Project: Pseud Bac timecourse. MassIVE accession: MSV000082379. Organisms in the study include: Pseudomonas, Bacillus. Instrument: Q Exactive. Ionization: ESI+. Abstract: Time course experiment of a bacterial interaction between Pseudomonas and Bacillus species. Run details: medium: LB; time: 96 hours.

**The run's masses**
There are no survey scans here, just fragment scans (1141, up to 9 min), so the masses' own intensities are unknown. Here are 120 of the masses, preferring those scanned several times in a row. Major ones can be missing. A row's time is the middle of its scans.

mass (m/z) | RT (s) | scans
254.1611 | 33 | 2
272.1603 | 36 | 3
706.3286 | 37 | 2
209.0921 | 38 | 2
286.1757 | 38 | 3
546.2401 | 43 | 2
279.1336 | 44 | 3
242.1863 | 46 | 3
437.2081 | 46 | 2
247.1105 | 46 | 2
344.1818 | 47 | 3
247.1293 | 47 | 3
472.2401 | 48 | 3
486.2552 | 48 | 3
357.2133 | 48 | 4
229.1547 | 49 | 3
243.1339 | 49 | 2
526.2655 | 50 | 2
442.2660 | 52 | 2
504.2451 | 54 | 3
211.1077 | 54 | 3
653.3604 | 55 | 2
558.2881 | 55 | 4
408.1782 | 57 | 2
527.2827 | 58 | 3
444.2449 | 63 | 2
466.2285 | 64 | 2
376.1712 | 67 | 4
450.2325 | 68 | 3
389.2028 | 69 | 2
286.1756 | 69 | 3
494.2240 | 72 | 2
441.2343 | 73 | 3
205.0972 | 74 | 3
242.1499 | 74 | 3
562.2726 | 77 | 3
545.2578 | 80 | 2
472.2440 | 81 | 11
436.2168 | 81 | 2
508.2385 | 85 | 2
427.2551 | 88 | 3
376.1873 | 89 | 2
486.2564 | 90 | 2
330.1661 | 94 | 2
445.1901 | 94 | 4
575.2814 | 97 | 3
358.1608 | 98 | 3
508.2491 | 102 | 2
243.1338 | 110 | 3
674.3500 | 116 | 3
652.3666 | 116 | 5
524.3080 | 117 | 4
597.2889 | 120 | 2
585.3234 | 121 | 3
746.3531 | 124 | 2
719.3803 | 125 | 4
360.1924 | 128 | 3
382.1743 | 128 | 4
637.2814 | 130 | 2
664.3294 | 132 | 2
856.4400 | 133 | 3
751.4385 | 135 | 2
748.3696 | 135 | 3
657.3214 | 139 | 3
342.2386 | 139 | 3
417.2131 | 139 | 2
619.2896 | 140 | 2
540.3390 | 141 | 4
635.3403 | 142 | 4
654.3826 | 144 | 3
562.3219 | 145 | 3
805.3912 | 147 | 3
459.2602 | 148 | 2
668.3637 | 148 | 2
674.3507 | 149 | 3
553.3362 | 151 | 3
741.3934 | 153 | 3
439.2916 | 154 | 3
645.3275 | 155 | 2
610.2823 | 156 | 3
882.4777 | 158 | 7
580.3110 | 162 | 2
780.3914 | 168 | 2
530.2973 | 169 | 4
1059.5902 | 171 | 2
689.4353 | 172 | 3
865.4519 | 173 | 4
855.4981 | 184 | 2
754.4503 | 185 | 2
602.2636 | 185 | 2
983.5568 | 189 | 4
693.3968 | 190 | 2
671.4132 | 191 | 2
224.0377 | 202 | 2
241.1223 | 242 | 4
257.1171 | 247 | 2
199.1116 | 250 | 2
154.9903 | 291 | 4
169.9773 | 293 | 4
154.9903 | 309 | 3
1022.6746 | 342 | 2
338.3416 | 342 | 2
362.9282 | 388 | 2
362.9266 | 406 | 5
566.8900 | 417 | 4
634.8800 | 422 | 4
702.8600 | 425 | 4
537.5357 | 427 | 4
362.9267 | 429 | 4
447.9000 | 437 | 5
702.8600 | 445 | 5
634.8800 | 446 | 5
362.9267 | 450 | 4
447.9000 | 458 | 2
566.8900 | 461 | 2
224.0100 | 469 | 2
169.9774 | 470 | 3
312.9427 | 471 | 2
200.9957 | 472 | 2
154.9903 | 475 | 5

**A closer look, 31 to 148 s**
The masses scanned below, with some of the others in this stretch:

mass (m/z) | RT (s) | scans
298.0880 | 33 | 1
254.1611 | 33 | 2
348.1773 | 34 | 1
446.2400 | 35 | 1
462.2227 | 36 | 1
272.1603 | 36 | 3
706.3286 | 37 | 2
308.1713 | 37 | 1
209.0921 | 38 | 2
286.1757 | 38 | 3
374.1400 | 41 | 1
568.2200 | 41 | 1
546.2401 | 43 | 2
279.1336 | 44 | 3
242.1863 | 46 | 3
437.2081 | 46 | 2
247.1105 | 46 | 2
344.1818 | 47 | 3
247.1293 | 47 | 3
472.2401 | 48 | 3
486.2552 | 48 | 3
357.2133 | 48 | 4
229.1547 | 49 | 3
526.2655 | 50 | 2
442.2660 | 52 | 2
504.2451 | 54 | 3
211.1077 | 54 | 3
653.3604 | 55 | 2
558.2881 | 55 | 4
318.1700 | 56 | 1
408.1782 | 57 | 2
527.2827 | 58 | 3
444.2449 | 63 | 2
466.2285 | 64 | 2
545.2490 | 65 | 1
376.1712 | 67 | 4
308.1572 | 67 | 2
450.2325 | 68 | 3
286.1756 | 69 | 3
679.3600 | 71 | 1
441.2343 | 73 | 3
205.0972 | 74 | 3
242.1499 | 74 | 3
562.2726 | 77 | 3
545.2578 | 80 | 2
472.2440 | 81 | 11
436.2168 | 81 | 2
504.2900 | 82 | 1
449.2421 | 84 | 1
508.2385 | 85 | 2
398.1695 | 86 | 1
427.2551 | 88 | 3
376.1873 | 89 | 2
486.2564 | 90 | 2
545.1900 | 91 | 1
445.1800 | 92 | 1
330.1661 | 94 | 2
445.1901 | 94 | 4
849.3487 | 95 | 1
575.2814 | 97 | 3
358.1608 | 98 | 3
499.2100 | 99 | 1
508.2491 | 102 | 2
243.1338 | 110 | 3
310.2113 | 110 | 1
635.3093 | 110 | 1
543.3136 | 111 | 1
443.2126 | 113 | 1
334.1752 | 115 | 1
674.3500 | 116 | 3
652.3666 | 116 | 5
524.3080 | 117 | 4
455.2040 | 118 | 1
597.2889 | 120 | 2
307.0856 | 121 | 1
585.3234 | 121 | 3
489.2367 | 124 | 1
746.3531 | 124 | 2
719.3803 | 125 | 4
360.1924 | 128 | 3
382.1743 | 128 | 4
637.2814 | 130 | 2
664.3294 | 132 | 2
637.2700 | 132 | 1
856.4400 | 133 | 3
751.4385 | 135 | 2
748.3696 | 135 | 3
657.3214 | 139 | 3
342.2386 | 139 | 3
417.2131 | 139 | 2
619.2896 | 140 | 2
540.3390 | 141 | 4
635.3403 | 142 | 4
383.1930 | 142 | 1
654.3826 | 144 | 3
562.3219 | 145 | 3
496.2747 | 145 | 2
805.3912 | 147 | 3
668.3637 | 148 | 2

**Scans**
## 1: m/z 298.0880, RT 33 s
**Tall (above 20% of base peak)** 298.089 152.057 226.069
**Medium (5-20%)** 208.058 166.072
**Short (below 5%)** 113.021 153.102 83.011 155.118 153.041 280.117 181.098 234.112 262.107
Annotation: By mass alone: 166.072 C6H8N5O+.

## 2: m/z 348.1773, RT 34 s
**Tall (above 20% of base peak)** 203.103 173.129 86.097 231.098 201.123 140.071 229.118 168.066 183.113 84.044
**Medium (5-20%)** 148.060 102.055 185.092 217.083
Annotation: Likely formula C14H25N3O7 ([M+H]+, ion C14H26N3O7+). Estimated probability 0.99.
Assigned peaks: 84.044: C4H6NO+; 86.097: C5H12N+; 102.055: C4H8NO2+; 140.071: C7H10NO2+; 148.060: C5H10NO4+; 168.066: C8H10NO3+; 173.129: C8H17N2O2+; 183.113: C9H15N2O2+; 185.092: C8H13N2O3+; 201.123: C9H17N2O3+; 203.103: C8H15N2O4+; 217.083: C8H13N2O5+; 229.118: C10H17N2O4+; 231.098: C9H15N2O5+
Ranked candidates for C14H25N3O7 [M+H]+: Thr-Glu-Val, CC(C)C(NC(=O)C(CCC(=O)O)NC(=O)C(N)C(C)O)C(=O)O: 16%; Ile-Asp-Thr, CCC(C)C(N)C(=O)NC(CC(=O)O)C(=O)NC(C(=O)O)C(C)O: 3%; none of these: 81%

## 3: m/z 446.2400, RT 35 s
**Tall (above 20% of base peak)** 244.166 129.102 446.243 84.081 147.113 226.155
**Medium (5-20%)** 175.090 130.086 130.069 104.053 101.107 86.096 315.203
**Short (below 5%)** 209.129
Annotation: Ranked ion formulas (unconfirmed): C22H32N5O5+, score 0.12. By mass alone: 147.113 C6H15N2O2+, 130.086 C6H12NO2+, 129.102 C6H13N2O+, 101.107 C5H13N2+, 86.096 C5H12N+, 84.081 C5H10N+. Often a marker: 84.081 (lysine or pipecolate immonium); isomers are possible.

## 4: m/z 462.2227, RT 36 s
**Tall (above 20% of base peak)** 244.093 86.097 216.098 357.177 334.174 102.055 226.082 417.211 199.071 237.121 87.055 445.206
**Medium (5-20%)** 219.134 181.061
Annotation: Ranked ion formulas (unconfirmed): C23H32N3O7+, score 0.46. By mass alone: 102.055 C4H8NO2+, 87.055 C3H7N2O+, 86.097 C5H12N+. Often a marker: 86.097 (leucine or isoleucine immonium); isomers are possible.

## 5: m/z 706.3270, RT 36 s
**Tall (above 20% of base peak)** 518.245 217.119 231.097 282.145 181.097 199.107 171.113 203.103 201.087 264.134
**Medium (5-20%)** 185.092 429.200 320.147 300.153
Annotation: Likely formula C28H47N7O14 ([M+H]+, ion C28H48N7O14+). Estimated probability 0.77.
Assigned peaks: 171.113: C8H15N2O2+; 181.097: C9H13N2O2+; 185.092: C8H13N2O3+; 199.107: C9H15N2O3+; 201.087: C8H13N2O4+; 217.119: C9H17N2O4+; 231.097: C9H15N2O5+; 264.134: C13H18N3O3+; 282.145: C13H20N3O4+; 320.147: C13H18N7O3+; 429.200: C20H31NO9+•

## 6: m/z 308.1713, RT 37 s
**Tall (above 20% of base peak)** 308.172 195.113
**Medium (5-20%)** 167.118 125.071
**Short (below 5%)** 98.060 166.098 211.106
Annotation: Likely formula C14H21N5O3 ([M+H]+, ion C14H22N5O3+). This scan alone may not settle the call. Estimated probability 0.76.
Assigned peaks: 98.060: C5H8NO+; 125.071: C6H9N2O+; 167.118: C9H15N2O+; 195.113: C10H15N2O2+; 308.172: C14H22N5O3+ precursor

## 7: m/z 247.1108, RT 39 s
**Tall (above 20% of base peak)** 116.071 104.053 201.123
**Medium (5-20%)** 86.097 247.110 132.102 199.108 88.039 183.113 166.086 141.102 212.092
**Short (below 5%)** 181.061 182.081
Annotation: [M+H]+ of C10H18N2O3S; probably Methionylproline, CSCCC(N)C(=O)N1CCCC1C(=O)O or a near isomer. Estimated probability 0.70. Class: Carboxylic acids and derivatives.
Assigned peaks: 86.097: C5H12N+; 88.039: C3H6NO2+; 104.053: C4H10NS+; 116.071: C5H10NO2+; 132.102: C6H14NO2+; 141.102: C7H13N2O+; 166.086: C9H12NO2+; 183.113: C9H15N2O2+ loss of CH4OS; 199.108: C9H15N2O3+ loss of CH4S; 201.123: C9H17N2O3+ loss of CH2S; 247.110: C10H19N2O3S+ precursor

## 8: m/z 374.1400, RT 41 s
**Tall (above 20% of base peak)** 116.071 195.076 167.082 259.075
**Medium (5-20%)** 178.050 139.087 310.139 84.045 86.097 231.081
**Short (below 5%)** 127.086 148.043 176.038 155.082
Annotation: Likely formula C15H23N3O6S ([M+H]+, ion C15H24N3O6S+). Estimated probability 0.77.
Assigned peaks: 84.045: C4H6NO+; 86.097: C5H12N+; 116.071: C5H10NO2+; 127.086: C6H11N2O+; 139.087: C7H11N2O+; 148.043: C5H10NO2S+; 167.082: C8H11N2O2+; 176.038: C6H10NO3S+; 178.050: C9H8NO3+; 195.076: C9H11N2O3+; 231.081: C9H15N2O3S+; 259.075: C10H15N2O4S+; 310.139: C14H20N3O5+ loss of CH4OS
Ranked candidates: CS(=O)CCC(NC(=O)C1CCC(=O)N1)C(=O)N1CCCC1C(=O)O as [M+H]+ (in silico): 13%; CS(=O)CCC(NC(=O)C(N)CCC(=O)O)C(=O)N1CCCC1C(=O)O as [M+H-H2O]+ (in silico): 6%; none of these: 81%

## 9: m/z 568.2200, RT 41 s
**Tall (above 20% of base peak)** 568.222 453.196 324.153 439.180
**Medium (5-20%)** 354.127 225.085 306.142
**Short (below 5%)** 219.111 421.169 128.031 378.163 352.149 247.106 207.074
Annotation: Likely formula C22H35N5O11 ([M+Na]+, ion C22H35N5NaO11+). Estimated probability 0.89. Class: Polypeptides.
Assigned peaks: 128.031: C3H7NNaO3+; 207.074: C8H12N2NaO3+; 219.111: C10H16N2NaO2+; 225.085: C8H14N2NaO4+; 324.153: C13H23N3NaO5+; 352.149: C14H23N3NaO6+; 354.127: C13H21N3NaO7+; 439.180: C17H28N4NaO8+; 453.196: C18H30N4NaO8+; 568.222: C22H35N5NaO11+ precursor
Ranked candidates for C22H35N5O11 [M+Na]+: CC(C)C(NC(=O)C(N)CC(=O)O)C(=O)N1CCCC1C(=O)NC(CO)C(=O)NC(CCC(=O)O)C(=O)O (in silico): 12%; none of these: 88%

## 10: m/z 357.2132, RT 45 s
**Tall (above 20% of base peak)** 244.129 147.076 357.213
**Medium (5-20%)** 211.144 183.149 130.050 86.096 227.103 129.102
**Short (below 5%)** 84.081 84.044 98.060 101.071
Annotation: [M+H]+ of C16H28N4O5; a weak lead is Ile-Pro-Gln, CCC(C)C(N)C(=O)N1CCCC1C(=O)NC(CCC(N)=O)C(=O)O or something close to it. Estimated probability 0.53.
Assigned peaks: 84.081: C5H10N+; 86.096: C5H12N+; 129.102: C6H13N2O+; 130.050: C5H8NO3+; 147.076: C5H11N2O3+; 183.149: C10H19N2O+; 211.144: C11H19N2O2+; 227.103: C10H15N2O4+; 244.129: C10H18N3O4+; 357.213: C16H29N4O5+ precursor
Ranked candidates for C16H28N4O5 [M+H]+: Ile-Pro-Gln, CCC(C)C(N)C(=O)N1CCCC1C(=O)NC(CCC(N)=O)C(=O)O: 38%; Leu-Pro-Gln, CC(C)CC(N)C(=O)N1CCCC1C(=O)NC(CCC(N)=O)C(=O)O: 20%; none of these: 42%

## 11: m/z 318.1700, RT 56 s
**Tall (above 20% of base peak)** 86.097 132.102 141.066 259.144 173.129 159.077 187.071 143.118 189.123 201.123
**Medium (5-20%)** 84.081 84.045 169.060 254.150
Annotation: By mass alone: 173.129 C8H17N2O2+, 143.118 C7H15N2O+, 141.066 C6H9N2O2+, 132.102 C6H14NO2+, 86.097 C5H12N+, 84.081 C5H10N+, 84.045 C4H6NO+. Often a marker: 86.097 (leucine or isoleucine immonium), 84.081 (lysine or pipecolate immonium); isomers are possible.

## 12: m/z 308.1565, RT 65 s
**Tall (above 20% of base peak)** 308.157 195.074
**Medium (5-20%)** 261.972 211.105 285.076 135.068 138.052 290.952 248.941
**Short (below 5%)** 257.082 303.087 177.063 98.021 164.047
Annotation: Likely formula C13H23N3O4 ([M+Na]+, ion C13H23N3NaO4+). Estimated probability 0.88.
Assigned peaks: 98.021: C2H5NNaO2+; 135.068: C8H9NO+•; 138.052: C5H9NNaO2+; 177.063: C7H10N2NaO2+; 195.074: C7H12N2NaO3+; 211.105: C8H16N2NaO3+ loss of C5H7NO; 308.157: C13H23N3NaO4+ precursor

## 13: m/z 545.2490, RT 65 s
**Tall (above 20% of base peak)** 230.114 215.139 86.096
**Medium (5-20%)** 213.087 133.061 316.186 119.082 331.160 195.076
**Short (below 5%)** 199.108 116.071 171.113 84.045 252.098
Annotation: By mass alone: 119.082 C4H11N2O2+, 86.096 C5H12N+. Often a marker: 86.096 (leucine or isoleucine immonium); isomers are possible.

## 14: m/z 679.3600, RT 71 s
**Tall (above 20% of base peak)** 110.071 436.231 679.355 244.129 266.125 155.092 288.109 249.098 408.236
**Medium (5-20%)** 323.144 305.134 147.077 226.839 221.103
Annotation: By mass alone: 155.092 C6H11N4O+, 110.071 C5H8N3+. Often a marker: 110.071 (histidine immonium); isomers are possible.

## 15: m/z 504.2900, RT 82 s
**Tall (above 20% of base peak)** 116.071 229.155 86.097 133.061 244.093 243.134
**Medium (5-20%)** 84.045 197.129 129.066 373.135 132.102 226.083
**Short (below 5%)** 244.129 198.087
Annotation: By mass alone: 132.102 C6H14NO2+, 129.066 C5H9N2O2+, 116.071 C5H10NO2+, 86.097 C5H12N+, 84.045 C4H6NO+.

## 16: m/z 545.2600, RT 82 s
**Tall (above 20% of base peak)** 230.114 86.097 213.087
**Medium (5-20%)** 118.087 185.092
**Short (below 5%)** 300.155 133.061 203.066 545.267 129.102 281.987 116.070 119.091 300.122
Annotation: Ranked ion formulas (unconfirmed): C27H37N4O8+, score 0.11. By mass alone: 118.087 C5H12NO2+, 86.097 C5H12N+. Often a marker: 86.097 (leucine or isoleucine immonium); isomers are possible.

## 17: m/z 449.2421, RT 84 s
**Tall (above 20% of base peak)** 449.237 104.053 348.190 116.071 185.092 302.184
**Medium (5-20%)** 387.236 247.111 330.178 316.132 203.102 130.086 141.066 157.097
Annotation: By mass alone: 157.097 C7H13N2O2+, 141.066 C6H9N2O2+, 130.086 C6H12NO2+, 116.071 C5H10NO2+.

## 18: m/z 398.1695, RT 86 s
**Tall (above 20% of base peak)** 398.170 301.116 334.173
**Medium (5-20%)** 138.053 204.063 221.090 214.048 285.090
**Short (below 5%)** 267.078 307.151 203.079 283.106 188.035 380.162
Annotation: [M+Na]+ of C19H25N3O5; a weak lead is Pro-Tyr-Pro, O=C(NC(Cc1ccc(O)cc1)C(=O)N1CCCC1C(=O)O)C1CCCN1 or something close to it. This ion alone may not settle the call. Estimated probability 0.66.
Assigned peaks: 138.053: C5H9NNaO2+; 204.063: C9H11NNaO3+; 214.048: C10H9NNaO3+; 221.090: C9H14N2NaO3+; 301.116: C14H18N2NaO4+ loss of C5H7NO; 398.170: C19H25N3NaO5+ precursor

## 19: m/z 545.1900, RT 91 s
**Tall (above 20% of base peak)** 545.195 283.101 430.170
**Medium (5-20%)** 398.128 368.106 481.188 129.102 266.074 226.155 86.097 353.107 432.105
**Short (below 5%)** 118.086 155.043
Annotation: By mass alone: 129.102 C6H13N2O+, 118.086 C5H12NO2+, 86.097 C5H12N+. Often a marker: 86.097 (leucine or isoleucine immonium); isomers are possible.

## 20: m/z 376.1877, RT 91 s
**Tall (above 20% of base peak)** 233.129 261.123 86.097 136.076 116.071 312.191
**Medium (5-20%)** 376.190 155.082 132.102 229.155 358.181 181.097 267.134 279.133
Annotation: Appears at about the same time as scan 18, and together they fit one molecule, C19H25N3O5, as [M+Na]+ there and [M+H]+ here. So this ion is probably C19H26N3O5+.
Assigned peaks: 86.097: C5H12N+; 116.071: C5H10NO2+; 132.102: C6H14NO2+; 136.076: C8H10NO+; 155.082: C7H11N2O2+; 181.097: C9H13N2O2+; 229.155: C11H21N2O3+; 233.129: C13H17N2O2+; 261.123: C14H17N2O3+; 267.134: C13H19N2O4+; 279.133: C14H19N2O4+ loss of C5H7NO; 376.190: C19H26N3O5+ precursor

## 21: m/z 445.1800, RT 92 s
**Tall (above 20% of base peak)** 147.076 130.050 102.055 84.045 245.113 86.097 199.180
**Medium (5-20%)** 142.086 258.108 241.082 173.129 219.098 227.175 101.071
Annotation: Ranked ion formulas (unconfirmed): C17H30N2NaO10+, score 0.09. By mass alone: 173.129 C8H17N2O2+, 147.076 C5H11N2O3+, 142.086 C7H12NO2+, 130.050 C5H8NO3+, 102.055 C4H8NO2+, 101.071 C4H9N2O+, 86.097 C5H12N+, 84.045 C4H6NO+. Often a marker: 86.097 (leucine or isoleucine immonium), 84.045 (glutamate or glutamine fragment); isomers are possible.

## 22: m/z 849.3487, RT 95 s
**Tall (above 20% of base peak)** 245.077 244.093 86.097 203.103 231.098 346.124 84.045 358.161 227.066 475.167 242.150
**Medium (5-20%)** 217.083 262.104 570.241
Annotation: Likely formula C33H52N8O18 ([M+H]+, ion C33H53N8O18+). Estimated probability 0.86.
Assigned peaks: 84.045: C4H6NO+; 86.097: C5H12N+; 203.103: C8H15N2O4+; 227.066: C9H11N2O5+; 242.150: C11H20N3O3+; 244.093: C9H14N3O5+; 245.077: C9H13N2O6+; 262.104: C9H16N3O6+; 346.124: C13H20N3O8+

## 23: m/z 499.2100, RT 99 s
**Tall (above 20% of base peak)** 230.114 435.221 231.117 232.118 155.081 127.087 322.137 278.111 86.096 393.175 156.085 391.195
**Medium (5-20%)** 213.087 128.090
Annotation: By mass alone: 155.081 C7H11N2O2+, 127.087 C6H11N2O+, 86.096 C5H12N+. Often a marker: 86.096 (leucine or isoleucine immonium); isomers are possible.

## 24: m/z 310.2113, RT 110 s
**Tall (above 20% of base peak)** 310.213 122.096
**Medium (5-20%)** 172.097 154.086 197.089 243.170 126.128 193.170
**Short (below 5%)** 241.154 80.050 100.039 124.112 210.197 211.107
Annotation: Likely formula C16H27N3O3 ([M+H]+, ion C16H28N3O3+). Estimated probability 0.72.
Assigned peaks: 80.050: C5H6N+; 100.039: C4H6NO2+; 122.096: C8H12N+; 124.112: C8H14N+; 126.128: C8H16N+; 154.086: C8H12NO2+; 172.097: C8H14NO3+; 193.170: C12H21N2+; 210.197: C12H24N3+; 241.154: C12H21N2O3+ loss of C4H7N; 243.170: C12H23N2O3+ loss of C4H5N; 310.213: C16H28N3O3+ precursor
Ranked candidates for C16H27N3O3 [M+H]+: O=C(O)CCC(=O)NCCCCNCCCCn1cccc1 (in silico): 16%; none of these: 84%

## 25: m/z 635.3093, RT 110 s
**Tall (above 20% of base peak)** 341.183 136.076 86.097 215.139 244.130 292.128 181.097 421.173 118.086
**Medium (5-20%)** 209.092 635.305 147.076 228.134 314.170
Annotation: By mass alone: 147.076 C5H11N2O3+, 136.076 C8H10NO+, 118.086 C5H12NO2+, 86.097 C5H12N+. Often a marker: 136.076 (tyrosine immonium), 86.097 (leucine or isoleucine immonium); isomers are possible.

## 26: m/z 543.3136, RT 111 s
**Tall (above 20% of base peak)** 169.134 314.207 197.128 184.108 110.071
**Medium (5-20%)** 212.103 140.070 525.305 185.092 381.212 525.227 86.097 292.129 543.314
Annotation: Likely formula C24H42N6O8 ([M+H]+, ion C24H43N6O8+). This scan alone may not settle the call. Estimated probability 0.93.
Assigned peaks: 86.097: C5H12N+; 110.071: C5H8N3+; 140.070: C7H10NO2+; 169.134: C9H17N2O+; 184.108: C8H14N3O2+; 185.092: C8H13N2O3+; 197.128: C10H17N2O2+; 212.103: C9H14N3O3+; 292.129: C14H18N3O4+; 314.207: C15H28N3O4+; 381.212: C18H29N4O5+; 525.305: C24H41N6O7+ loss of H2O; 543.314: C24H43N6O8+ precursor
Ranked candidates for C24H42N6O8 [M+H]+: CC(C)C(NC(=O)C(NC(=O)C1CCCN1C(=O)C(NC(=O)C(N)CCC(N)=O)C(C)O)C(C)C)C(=O)O (in silico): 16%; none of these: 84%

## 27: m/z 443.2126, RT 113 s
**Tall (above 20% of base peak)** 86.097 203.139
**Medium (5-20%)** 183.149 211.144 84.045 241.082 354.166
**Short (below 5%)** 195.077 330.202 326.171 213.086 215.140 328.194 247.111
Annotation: Ion formula probably C19H31N4O8+. Estimated probability 0.83.
Assigned peaks: 84.045: C4H6NO+; 86.097: C5H12N+; 183.149: C10H19N2O+; 195.077: C9H11N2O3+; 203.139: C9H19N2O3+; 211.144: C11H19N2O2+; 213.086: C9H13N2O4+; 241.082: C10H13N2O5+; 326.171: C15H24N3O5+; 330.202: C15H28N3O5+; 354.166: C16H24N3O6+ loss of C3H7NO2

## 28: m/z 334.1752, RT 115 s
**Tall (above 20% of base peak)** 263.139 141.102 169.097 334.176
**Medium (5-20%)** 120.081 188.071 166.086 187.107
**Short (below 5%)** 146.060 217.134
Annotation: [M+H]+ of C17H23N3O4; probably Ala-Pro-Phe, CC(N)C(=O)N1CCCC1C(=O)NC(Cc1ccccc1)C(=O)O or a near isomer. Estimated probability 0.74.
Assigned peaks: 120.081: C8H10N+; 141.102: C7H13N2O+; 166.086: C9H12NO2+; 169.097: C8H13N2O2+; 187.107: C8H15N2O3+; 188.071: C11H10NO2+; 263.139: C14H19N2O3+ loss of C3H5NO; 334.176: C17H24N3O4+ precursor

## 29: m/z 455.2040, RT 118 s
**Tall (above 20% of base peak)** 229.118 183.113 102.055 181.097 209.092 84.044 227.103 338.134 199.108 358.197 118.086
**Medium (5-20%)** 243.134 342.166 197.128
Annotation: Ranked ion formulas (unconfirmed): C21H31N2O9+, score 0.10. By mass alone: 118.086 C5H12NO2+, 102.055 C4H8NO2+, 84.044 C4H6NO+. Often a marker: 84.044 (glutamate or glutamine fragment); isomers are possible.

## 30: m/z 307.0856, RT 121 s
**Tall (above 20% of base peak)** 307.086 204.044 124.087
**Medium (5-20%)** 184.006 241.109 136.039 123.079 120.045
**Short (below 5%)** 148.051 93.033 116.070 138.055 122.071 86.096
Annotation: [M+H]+ of C13H14N4O3S, probably Cc1cc(C)nc(NS(=O)(=O)c2ccc(NC=O)cc2)n1. Estimated probability 0.73.
Assigned peaks: 93.033: C6H5O+; 116.070: C5H10NO2+; 120.045: C7H6NO+ (piece *c1ccc(NC=O)cc1); 122.071: C6H8N3+ (piece *Nc1nc(C)cc(C)n1); 123.079: C6H9N3+•; 124.087: C6H10N3+ (piece *Nc1nc(C)cc(C)n1); 136.039: C7H6NO2+; 138.055: C7H8NO2+; 148.051: C7H6N3O+; 184.006: C7H6NO3S+ (piece *S(=O)(=O)c1ccc(NC=O)cc1); 204.044: C6H10N3O3S+; 241.109: C13H13N4O+ loss of H2O2S; 307.086: C13H15N4O3S+ precursor
Ranked candidates for C13H14N4O3S [M+H]+: Cc1cc(C)nc(NS(=O)(=O)c2ccc(NC=O)cc2)n1: 73%; none of these: 27%

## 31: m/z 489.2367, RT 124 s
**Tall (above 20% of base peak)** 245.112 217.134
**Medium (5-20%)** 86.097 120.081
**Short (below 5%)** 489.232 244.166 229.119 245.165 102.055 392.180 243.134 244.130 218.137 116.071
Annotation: Ion formula probably C21H37N4O7S+. This scan alone may not settle the call. Estimated probability 0.69.
Assigned peaks: 86.097: C5H12N+; 120.081: C8H10N+; 217.134: C13H17N2O+; 229.119: C10H17N2O4+; 244.166: C11H22N3O3+; 245.112: C10H17N2O5+; 489.232: C21H37N4O7S+ precursor

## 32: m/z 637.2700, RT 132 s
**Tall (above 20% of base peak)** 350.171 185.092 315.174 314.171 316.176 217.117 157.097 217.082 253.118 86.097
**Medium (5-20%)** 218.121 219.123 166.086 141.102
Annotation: By mass alone: 157.097 C7H13N2O2+, 141.102 C7H13N2O+, 86.097 C5H12N+. Often a marker: 86.097 (leucine or isoleucine immonium); isomers are possible.

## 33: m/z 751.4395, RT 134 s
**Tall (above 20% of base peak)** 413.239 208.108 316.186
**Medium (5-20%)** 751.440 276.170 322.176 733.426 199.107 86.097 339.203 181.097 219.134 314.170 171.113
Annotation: Ranked ion formulas (unconfirmed): C40H59N6O8+, score 0.16. By mass alone: 171.113 C8H15N2O2+, 86.097 C5H12N+. Often a marker: 86.097 (leucine or isoleucine immonium); isomers are possible.

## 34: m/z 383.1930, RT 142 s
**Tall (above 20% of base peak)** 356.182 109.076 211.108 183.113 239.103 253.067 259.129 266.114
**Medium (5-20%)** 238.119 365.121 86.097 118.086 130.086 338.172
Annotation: Likely formula C17H26N4O6 ([M+H]+, ion C17H27N4O6+). Estimated probability 0.71.
Assigned peaks: 86.097: C5H12N+; 109.076: C6H9N2+; 118.086: C5H12NO2+; 130.086: C6H12NO2+; 183.113: C9H15N2O2+; 211.108: C10H15N2O3+; 238.119: C11H16N3O3+; 239.103: C11H15N2O4+; 259.129: C11H19N2O5+; 266.114: C12H16N3O4+; 338.172: C16H24N3O5+ loss of CH3NO; 356.182: C16H26N3O6+ loss of HCN

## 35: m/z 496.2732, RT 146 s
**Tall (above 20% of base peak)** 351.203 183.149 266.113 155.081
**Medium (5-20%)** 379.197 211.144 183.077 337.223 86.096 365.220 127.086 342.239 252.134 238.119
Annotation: By mass alone: 155.081 C7H11N2O2+, 127.086 C6H11N2O+, 86.096 C5H12N+.

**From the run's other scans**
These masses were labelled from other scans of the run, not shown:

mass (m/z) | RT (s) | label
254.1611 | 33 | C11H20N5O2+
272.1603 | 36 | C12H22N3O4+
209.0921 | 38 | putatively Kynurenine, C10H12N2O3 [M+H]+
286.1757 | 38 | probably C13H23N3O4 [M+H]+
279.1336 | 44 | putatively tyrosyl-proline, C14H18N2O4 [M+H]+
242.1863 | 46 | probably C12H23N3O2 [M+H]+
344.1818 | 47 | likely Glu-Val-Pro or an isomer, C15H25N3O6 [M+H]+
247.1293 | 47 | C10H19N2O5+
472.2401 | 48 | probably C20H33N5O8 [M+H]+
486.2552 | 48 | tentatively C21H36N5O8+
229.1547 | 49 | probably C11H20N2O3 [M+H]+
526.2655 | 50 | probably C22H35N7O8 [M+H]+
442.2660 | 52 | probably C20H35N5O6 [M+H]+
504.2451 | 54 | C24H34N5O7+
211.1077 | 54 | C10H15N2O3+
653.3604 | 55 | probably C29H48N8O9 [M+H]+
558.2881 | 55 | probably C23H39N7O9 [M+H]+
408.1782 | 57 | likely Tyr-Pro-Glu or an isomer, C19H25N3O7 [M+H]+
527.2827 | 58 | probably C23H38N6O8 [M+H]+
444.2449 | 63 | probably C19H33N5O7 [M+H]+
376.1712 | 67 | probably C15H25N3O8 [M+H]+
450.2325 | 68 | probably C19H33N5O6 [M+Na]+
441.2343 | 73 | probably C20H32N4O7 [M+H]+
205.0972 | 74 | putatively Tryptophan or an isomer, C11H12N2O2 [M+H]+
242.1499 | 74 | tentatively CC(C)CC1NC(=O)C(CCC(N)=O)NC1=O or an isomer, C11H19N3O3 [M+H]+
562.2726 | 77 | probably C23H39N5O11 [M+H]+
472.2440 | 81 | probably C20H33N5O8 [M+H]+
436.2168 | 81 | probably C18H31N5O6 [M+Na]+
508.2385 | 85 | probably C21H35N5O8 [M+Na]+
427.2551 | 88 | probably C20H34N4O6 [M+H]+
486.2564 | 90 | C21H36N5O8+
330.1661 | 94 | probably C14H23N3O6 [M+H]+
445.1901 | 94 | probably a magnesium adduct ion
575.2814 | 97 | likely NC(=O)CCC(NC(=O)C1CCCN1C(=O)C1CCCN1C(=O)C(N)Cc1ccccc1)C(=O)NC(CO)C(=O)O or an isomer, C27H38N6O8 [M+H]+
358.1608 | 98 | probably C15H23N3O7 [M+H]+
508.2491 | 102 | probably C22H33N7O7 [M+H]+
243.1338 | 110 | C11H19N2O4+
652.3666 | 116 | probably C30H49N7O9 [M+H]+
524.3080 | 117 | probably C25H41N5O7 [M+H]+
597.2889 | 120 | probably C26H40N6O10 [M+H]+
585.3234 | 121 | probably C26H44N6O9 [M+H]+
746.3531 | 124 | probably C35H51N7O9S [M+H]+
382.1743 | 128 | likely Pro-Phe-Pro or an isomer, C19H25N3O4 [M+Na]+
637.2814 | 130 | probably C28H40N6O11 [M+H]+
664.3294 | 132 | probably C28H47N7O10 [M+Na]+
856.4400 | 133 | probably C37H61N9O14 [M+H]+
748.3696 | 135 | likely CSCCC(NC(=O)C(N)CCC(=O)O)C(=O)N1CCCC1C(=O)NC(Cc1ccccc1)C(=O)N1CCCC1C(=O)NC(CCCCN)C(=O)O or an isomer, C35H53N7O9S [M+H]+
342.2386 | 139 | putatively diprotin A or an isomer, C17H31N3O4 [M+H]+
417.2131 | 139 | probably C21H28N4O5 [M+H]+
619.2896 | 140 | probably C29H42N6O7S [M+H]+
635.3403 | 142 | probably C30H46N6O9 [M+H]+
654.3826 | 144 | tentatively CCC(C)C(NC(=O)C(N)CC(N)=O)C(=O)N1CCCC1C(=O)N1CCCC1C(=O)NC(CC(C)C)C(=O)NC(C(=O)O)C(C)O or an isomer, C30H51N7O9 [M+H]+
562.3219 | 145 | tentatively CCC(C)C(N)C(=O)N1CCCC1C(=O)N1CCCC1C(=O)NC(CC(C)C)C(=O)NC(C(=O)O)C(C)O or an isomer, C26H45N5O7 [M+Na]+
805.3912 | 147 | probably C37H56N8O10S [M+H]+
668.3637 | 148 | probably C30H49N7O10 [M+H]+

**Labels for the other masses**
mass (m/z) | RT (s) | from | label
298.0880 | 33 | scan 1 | unknown
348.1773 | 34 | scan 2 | probably C14H25N3O7 [M+H]+
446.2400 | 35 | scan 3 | unknown
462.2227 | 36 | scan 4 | unknown
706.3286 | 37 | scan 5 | probably C28H47N7O14 [M+H]+
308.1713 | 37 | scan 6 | probably C14H21N5O3 [M+H]+
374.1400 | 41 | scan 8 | probably C15H23N3O6S [M+H]+
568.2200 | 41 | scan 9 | probably C22H35N5O11 [M+Na]+
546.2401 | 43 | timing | probably [M+H]+ of the molecule that gives 568.2200 (C22H35N5O11)
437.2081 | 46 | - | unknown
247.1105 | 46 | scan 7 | likely Methionylproline or an isomer, C10H18N2O3S [M+H]+
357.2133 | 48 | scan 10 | tentatively Ile-Pro-Gln or an isomer, C16H28N4O5 [M+H]+
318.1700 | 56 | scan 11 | unknown
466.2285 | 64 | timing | probably [M+Na]+ of the molecule that gives 444.2449 (C19H33N5O7)
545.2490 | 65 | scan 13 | unknown
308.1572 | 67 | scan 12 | probably C13H23N3O4 [M+Na]+
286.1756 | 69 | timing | probably [M+H]+ of the molecule that gives 308.1572 (C13H23N3O4)
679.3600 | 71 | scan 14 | unknown
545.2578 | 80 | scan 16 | unknown
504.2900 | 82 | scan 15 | unknown
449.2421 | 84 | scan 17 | unknown
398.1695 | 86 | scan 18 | tentatively Pro-Tyr-Pro or an isomer, C19H25N3O5 [M+Na]+
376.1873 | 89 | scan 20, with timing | probably [M+H]+ of the molecule that gives 398.1695 (tentatively Pro-Tyr-Pro or an isomer)
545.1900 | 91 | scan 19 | unknown
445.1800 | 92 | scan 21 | unknown
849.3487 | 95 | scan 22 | probably C33H52N8O18 [M+H]+
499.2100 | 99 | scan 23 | unknown
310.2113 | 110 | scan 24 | probably C16H27N3O3 [M+H]+
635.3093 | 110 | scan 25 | unknown
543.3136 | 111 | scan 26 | probably C24H42N6O8 [M+H]+
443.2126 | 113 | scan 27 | tentatively C19H31N4O8+
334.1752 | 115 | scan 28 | likely Ala-Pro-Phe or an isomer, C17H23N3O4 [M+H]+
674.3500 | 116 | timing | probably [M+Na]+ of the molecule that gives 652.3666 (C30H49N7O9)
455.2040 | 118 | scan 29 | unknown
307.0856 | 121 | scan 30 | likely Cc1cc(C)nc(NS(=O)(=O)c2ccc(NC=O)cc2)n1, C13H14N4O3S [M+H]+
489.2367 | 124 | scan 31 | tentatively C21H37N4O7S+
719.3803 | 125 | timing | probably [2M+H]+ of the molecule that gives 382.1743 (likely Pro-Phe-Pro or an isomer)
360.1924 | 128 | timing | probably [M+H]+ of the molecule that gives 382.1743 (likely Pro-Phe-Pro or an isomer)
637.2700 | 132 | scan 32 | unknown
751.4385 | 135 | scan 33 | unknown
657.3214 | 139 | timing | probably [M+Na]+ of the molecule that gives 635.3403 (C30H46N6O9)
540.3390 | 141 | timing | probably [M+H]+ of the molecule that gives 562.3219 (C26H45N5O7)
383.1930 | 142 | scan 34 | probably C17H26N4O6 [M+H]+
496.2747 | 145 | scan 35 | unknown

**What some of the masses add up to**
- At 41 s, 2 masses probably come from one molecule, C22H35N5O11: 568.2200 [M+Na]+ and 546.2401 [M+H]+.
- At 63 s, 2 masses probably come from one molecule, C19H33N5O7: 444.2449 [M+H]+ and 466.2285 [M+Na]+.
- At 67 s, 2 masses probably come from one molecule, C13H23N3O4: 308.1572 [M+Na]+ and 286.1756 [M+H]+.
- At 86 s, 2 masses probably come from one molecule, tentatively Pro-Tyr-Pro or an isomer (C19H25N3O5): 398.1695 [M+Na]+ and 376.1873 [M+H]+.
- At 116 s, 2 masses probably come from one molecule, C30H49N7O9: 652.3666 [M+H]+ and 674.3500 [M+Na]+.
- At 128 s, 3 masses probably come from one molecule, likely Pro-Phe-Pro or an isomer (C19H25N3O4): 382.1743 [M+Na]+, 360.1924 [M+H]+ and 719.3803 [2M+H]+.
- At 142 s, 2 masses probably come from one molecule, C30H46N6O9: 635.3403 [M+H]+ and 657.3214 [M+Na]+.
- At 145 s, 2 masses probably come from one molecule, tentatively CCC(C)C(N)C(=O)N1CCCC1C(=O)N1CCCC1C(=O)NC(CC(C)C)C(=O)NC(C(=O)O)C(C)O or an isomer (C26H45N5O7): 562.3219 [M+Na]+ and 540.3390 [M+H]+.